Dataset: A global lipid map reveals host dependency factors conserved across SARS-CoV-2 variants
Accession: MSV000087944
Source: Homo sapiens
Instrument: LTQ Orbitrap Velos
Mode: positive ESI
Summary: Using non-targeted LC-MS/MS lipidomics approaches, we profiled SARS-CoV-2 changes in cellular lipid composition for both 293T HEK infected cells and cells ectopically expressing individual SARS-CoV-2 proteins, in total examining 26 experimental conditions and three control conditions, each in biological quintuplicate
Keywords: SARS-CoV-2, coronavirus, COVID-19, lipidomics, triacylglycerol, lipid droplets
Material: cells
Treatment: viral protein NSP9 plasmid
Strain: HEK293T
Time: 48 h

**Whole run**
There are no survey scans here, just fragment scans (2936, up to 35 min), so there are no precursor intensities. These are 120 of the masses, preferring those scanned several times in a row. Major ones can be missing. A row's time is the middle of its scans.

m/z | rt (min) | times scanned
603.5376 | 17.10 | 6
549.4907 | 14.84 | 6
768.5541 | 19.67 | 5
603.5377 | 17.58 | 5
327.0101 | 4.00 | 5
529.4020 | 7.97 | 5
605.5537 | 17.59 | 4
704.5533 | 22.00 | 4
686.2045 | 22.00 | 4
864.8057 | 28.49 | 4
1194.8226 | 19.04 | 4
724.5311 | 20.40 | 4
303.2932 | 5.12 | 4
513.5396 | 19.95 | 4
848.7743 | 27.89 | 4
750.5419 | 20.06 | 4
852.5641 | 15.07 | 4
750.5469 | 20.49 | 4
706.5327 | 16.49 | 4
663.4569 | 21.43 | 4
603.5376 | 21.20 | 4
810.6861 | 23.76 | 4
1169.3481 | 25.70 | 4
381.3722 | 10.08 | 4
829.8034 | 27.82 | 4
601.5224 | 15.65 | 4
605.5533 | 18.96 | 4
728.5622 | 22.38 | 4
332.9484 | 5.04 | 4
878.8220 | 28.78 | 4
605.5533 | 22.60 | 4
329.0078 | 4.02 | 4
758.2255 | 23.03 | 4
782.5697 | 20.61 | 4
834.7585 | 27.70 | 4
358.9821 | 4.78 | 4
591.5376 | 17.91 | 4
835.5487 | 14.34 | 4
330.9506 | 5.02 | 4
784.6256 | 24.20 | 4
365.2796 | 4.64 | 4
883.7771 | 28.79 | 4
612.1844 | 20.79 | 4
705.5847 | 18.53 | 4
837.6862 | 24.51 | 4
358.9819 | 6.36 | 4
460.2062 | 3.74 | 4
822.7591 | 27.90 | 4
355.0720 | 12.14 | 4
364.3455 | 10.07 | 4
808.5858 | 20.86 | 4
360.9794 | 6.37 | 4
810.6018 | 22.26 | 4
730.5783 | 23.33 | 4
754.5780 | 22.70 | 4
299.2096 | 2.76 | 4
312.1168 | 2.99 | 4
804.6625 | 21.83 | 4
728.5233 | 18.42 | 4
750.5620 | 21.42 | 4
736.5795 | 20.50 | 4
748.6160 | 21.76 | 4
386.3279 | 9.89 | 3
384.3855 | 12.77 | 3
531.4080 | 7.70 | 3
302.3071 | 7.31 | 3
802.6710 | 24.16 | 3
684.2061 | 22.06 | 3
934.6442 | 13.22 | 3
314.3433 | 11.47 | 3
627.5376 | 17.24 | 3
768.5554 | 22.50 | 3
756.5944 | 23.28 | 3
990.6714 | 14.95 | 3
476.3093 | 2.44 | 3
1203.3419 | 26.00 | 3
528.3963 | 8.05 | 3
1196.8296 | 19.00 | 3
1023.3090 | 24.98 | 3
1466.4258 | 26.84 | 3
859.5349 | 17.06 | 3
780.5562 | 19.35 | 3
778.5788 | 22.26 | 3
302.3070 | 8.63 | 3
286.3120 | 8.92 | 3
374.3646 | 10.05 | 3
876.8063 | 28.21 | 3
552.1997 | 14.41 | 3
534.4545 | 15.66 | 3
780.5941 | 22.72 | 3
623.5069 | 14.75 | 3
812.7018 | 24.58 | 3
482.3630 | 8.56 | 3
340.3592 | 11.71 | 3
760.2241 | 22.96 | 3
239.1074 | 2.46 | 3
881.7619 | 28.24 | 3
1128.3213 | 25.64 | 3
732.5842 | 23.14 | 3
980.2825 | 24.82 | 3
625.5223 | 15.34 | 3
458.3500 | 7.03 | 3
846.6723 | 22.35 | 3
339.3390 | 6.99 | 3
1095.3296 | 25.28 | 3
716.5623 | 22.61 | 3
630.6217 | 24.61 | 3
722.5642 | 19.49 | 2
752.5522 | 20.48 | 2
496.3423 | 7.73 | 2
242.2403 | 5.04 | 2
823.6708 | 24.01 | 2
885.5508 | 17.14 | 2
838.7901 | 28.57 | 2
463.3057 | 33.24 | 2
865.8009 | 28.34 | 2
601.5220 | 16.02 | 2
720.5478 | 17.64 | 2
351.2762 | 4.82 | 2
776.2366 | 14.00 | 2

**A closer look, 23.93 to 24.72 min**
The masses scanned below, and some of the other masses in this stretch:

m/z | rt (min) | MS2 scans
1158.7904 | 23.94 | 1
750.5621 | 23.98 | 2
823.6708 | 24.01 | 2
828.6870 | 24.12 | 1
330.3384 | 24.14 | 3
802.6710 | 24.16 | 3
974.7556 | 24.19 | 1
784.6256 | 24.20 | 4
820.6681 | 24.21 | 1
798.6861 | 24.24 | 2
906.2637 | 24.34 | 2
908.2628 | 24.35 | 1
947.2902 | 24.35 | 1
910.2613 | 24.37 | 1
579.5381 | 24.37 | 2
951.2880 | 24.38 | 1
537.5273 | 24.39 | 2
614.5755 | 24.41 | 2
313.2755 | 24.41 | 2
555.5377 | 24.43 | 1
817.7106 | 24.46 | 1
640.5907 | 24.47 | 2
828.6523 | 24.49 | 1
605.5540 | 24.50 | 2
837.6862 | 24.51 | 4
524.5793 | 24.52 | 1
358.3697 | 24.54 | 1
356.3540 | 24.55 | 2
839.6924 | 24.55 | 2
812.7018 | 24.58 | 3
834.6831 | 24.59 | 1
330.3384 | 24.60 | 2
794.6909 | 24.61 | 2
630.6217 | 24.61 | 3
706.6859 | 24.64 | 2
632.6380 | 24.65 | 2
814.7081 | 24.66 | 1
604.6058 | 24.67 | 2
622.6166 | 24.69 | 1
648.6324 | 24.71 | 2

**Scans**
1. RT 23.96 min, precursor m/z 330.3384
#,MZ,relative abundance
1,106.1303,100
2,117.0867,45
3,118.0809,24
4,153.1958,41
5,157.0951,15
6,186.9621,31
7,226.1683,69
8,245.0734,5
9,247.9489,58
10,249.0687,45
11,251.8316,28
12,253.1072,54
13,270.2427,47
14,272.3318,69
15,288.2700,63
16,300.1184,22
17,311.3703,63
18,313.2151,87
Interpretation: Best ion formula, uncertain: C20H44NO2+. Much of the strong signal is not assigned to this ion.

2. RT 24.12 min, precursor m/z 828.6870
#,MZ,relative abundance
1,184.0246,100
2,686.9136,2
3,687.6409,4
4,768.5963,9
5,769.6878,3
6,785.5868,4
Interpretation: Best ion formula, uncertain: C48H95NO7P+. A better scan would help confirm this.

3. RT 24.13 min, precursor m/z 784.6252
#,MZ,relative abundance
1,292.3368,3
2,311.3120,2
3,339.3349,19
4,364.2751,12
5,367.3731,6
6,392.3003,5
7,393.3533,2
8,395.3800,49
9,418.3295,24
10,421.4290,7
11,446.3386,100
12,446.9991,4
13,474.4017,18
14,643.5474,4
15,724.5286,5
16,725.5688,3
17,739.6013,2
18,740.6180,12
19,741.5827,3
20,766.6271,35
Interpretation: Best ion formula, uncertain: C45H87NO7P+. A better scan would help confirm this.

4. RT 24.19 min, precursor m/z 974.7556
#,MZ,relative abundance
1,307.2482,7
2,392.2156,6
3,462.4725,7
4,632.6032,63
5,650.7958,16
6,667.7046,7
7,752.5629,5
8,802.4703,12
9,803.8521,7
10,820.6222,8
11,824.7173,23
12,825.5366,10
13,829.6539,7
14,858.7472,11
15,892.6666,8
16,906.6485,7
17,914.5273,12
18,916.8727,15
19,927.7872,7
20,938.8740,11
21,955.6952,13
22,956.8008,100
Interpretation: Best ion formula, uncertain: C54H104NO13+. A better scan would help confirm this.

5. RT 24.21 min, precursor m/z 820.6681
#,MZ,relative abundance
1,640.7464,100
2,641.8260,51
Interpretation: Best ion formula, uncertain: C47H91NNaO8+. This ion alone may not settle the call.

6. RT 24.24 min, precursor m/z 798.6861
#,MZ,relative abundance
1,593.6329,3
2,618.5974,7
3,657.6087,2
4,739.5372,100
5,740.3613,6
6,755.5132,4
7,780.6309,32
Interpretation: Best ion formula, uncertain: C47H92NO8+. A better scan would help confirm this. Much of the strong signal is not assigned to this ion.

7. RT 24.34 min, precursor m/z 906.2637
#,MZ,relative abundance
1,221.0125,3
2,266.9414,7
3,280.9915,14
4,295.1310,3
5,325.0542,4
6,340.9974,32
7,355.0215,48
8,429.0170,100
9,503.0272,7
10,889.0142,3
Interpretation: Likely siloxane background ion. A better scan would help confirm this.

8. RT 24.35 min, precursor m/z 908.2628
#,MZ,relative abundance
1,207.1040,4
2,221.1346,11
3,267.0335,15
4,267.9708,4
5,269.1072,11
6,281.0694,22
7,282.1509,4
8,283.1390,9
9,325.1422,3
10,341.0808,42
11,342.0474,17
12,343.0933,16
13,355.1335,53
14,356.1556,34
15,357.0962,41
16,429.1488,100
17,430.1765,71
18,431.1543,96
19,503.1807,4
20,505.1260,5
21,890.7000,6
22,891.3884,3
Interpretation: Likely siloxane background ion. A better scan would help confirm this.

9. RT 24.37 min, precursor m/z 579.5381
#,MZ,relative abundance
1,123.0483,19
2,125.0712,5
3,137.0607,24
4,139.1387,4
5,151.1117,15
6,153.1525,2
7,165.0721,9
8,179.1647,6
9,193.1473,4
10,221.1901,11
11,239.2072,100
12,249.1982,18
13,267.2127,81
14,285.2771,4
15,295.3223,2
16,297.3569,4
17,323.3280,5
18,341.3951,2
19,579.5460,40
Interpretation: The ion is C37H71O4+. A better scan would help confirm this.

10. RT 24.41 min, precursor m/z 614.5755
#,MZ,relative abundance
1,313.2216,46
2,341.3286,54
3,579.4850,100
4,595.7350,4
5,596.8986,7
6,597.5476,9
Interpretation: Best ion formula, uncertain: C37H76NO5+. A better scan would help confirm this.

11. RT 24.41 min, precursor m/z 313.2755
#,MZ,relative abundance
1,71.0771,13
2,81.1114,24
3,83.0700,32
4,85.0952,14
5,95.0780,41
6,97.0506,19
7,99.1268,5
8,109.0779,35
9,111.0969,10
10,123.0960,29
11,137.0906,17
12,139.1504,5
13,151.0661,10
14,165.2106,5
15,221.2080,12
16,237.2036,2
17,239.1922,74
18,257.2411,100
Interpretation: Best ion formula, uncertain: C19H37O3+. A better scan would help confirm this. Much of the strong signal is not assigned to this ion.

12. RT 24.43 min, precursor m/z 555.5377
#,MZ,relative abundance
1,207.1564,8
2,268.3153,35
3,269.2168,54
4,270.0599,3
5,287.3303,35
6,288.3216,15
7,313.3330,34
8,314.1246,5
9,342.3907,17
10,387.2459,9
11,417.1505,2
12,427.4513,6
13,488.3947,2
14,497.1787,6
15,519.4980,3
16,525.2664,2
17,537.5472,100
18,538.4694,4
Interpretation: Best ion formula, uncertain: C35H71O4+. This ion alone may not settle the call. Much of the strong signal is not assigned to this ion.

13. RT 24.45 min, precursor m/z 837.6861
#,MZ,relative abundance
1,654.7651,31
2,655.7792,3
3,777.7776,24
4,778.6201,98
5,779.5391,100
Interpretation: Best ion formula, uncertain: C47H95N2NaO6P+. Much of the strong signal is not assigned to this ion.

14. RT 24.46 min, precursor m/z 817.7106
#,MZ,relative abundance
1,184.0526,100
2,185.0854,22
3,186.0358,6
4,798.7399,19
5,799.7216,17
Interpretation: Best ion formula, uncertain: C47H96N2O6P+. The selected precursor is its M+2 isotope peak.

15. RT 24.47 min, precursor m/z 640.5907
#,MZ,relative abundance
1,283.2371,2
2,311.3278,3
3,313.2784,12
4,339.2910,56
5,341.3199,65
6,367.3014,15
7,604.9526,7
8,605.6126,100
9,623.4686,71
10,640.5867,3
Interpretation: Best ion formula, uncertain: C39H78NO5+. Much of the strong signal is not assigned to this ion.

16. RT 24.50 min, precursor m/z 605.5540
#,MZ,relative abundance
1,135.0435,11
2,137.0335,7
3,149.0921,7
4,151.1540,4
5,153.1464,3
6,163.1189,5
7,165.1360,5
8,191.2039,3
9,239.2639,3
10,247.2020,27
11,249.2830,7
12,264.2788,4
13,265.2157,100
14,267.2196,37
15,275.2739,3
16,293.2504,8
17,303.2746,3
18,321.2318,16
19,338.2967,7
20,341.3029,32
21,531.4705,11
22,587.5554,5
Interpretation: The ion is C39H73O4+. A better scan would help confirm this.

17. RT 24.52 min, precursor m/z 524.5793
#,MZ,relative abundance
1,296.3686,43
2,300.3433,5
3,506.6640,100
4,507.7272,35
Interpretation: Best ion formula, uncertain: C35H74NO+. A better scan would help confirm this.

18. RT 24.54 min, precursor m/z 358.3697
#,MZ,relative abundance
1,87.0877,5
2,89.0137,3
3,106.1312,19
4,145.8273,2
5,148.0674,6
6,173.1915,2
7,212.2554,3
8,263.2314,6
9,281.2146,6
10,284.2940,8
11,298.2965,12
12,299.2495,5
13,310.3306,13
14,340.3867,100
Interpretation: The ion is C22H48NO2+.

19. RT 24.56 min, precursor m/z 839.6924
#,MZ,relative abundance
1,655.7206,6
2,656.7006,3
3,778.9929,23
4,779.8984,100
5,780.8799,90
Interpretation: Best ion formula, uncertain: C47H95N2NaO6P+. The selected precursor is its M+2 isotope peak.

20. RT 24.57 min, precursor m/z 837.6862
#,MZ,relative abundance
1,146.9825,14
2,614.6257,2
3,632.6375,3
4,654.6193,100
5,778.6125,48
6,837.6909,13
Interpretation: Likely the lipid SM 42:1;O2 (C47H95N2O6P, [M+Na]+).
Peak formulas, by exact mass: m/z 837.6909 C47H95N2NaO6P+ (precursor); m/z 778.6125 C44H86NNaO6P+ (C3H9N lost); m/z 654.6193 C42H81NNaO2+ (C5H14NO4P lost); m/z 146.9825 C2H5NaO4P+

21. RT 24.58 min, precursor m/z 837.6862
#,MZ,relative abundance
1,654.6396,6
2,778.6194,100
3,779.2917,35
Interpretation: Best ion formula, uncertain: C47H95N2NaO6P+.

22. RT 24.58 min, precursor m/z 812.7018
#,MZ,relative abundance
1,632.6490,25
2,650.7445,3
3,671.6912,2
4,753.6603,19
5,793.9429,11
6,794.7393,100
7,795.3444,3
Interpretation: The ion is C48H94NO8+. A better scan would help confirm this. Much of the strong signal is not assigned to this ion.

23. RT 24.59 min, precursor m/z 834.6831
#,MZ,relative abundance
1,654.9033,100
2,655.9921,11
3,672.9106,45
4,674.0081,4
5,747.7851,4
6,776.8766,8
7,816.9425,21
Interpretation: The ion is C48H93NNaO8+. This ion alone may not settle the call.

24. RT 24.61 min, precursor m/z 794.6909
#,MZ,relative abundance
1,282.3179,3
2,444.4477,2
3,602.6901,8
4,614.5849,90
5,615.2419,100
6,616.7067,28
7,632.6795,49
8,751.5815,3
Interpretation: The ion is C48H92NO7+. A better scan would help confirm this.

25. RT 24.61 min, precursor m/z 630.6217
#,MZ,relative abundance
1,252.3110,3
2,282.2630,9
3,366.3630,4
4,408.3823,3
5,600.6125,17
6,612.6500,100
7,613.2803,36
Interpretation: Likely inorganic or metal-containing ion. A better scan would help confirm this.

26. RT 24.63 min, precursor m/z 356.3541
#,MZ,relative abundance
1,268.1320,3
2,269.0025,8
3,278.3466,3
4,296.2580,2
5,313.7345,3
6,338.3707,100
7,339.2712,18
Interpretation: Best ion formula, uncertain: C22H46NO2+. Much of the strong signal is not assigned to this ion.

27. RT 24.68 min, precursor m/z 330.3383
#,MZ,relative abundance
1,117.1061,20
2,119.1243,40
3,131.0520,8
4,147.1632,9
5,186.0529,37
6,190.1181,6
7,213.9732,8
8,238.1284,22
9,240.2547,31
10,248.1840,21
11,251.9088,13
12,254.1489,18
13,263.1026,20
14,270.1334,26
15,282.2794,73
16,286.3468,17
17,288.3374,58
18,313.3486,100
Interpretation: The ion is C20H44NO2+. Much of the strong signal is not assigned to this ion.

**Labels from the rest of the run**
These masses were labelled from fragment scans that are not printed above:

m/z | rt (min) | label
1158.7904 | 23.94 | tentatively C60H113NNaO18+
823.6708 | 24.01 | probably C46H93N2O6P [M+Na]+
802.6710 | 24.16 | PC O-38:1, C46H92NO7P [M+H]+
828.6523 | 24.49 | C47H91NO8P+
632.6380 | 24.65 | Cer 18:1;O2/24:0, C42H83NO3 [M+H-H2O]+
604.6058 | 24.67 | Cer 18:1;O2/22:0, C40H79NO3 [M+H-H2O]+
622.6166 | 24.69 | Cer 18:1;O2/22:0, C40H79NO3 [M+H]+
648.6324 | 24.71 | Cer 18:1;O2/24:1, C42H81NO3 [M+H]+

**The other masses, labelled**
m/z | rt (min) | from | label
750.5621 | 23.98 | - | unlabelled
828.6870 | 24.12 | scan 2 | tentatively C48H95NO7P+
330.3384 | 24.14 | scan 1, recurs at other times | tentatively C20H44NO2+ (the spectrum may be mixed) (perhaps background, or a peak's tail)
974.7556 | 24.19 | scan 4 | tentatively C54H104NO13+
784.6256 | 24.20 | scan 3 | tentatively C45H87NO7P+
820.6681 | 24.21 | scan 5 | tentatively C47H91NNaO8+
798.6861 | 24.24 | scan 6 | tentatively C47H92NO8+ (the spectrum may be mixed)
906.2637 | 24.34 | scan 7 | probably a siloxane background ion
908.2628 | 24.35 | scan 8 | probably a siloxane background ion
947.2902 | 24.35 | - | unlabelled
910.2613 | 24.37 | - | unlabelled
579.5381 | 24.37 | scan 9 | probably C37H71O4+
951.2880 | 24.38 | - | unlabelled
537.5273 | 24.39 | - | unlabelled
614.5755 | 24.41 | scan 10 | tentatively C37H76NO5+
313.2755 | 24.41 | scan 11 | tentatively C19H37O3+ (the spectrum may be mixed)
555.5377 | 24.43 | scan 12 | tentatively C35H71O4+ (the spectrum may be mixed)
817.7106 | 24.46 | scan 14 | perhaps an isotope peak of C47H96N2O6P+
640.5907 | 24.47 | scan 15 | tentatively C39H78NO5+ (the spectrum may be mixed)
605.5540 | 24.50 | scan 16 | probably C39H73O4+
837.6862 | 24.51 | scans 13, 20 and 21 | likely SM 42:1;O2, C47H95N2O6P [M+Na]+
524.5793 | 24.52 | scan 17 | tentatively C35H74NO+
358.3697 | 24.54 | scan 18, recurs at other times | probably C22H48NO2+ (perhaps background, or a peak's tail)
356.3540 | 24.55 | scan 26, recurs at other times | tentatively C22H46NO2+ (the spectrum may be mixed) (perhaps background, or a peak's tail)
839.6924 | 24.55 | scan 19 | perhaps an isotope peak of C47H95N2NaO6P+
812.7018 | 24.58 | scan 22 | probably C48H94NO8+ (the spectrum may be mixed)
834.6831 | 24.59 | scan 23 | probably C48H93NNaO8+
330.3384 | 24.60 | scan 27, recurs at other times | probably C20H44NO2+ (the spectrum may be mixed) (perhaps background, or a peak's tail)
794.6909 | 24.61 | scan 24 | probably C48H92NO7+
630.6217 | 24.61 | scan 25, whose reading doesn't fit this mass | unlabelled
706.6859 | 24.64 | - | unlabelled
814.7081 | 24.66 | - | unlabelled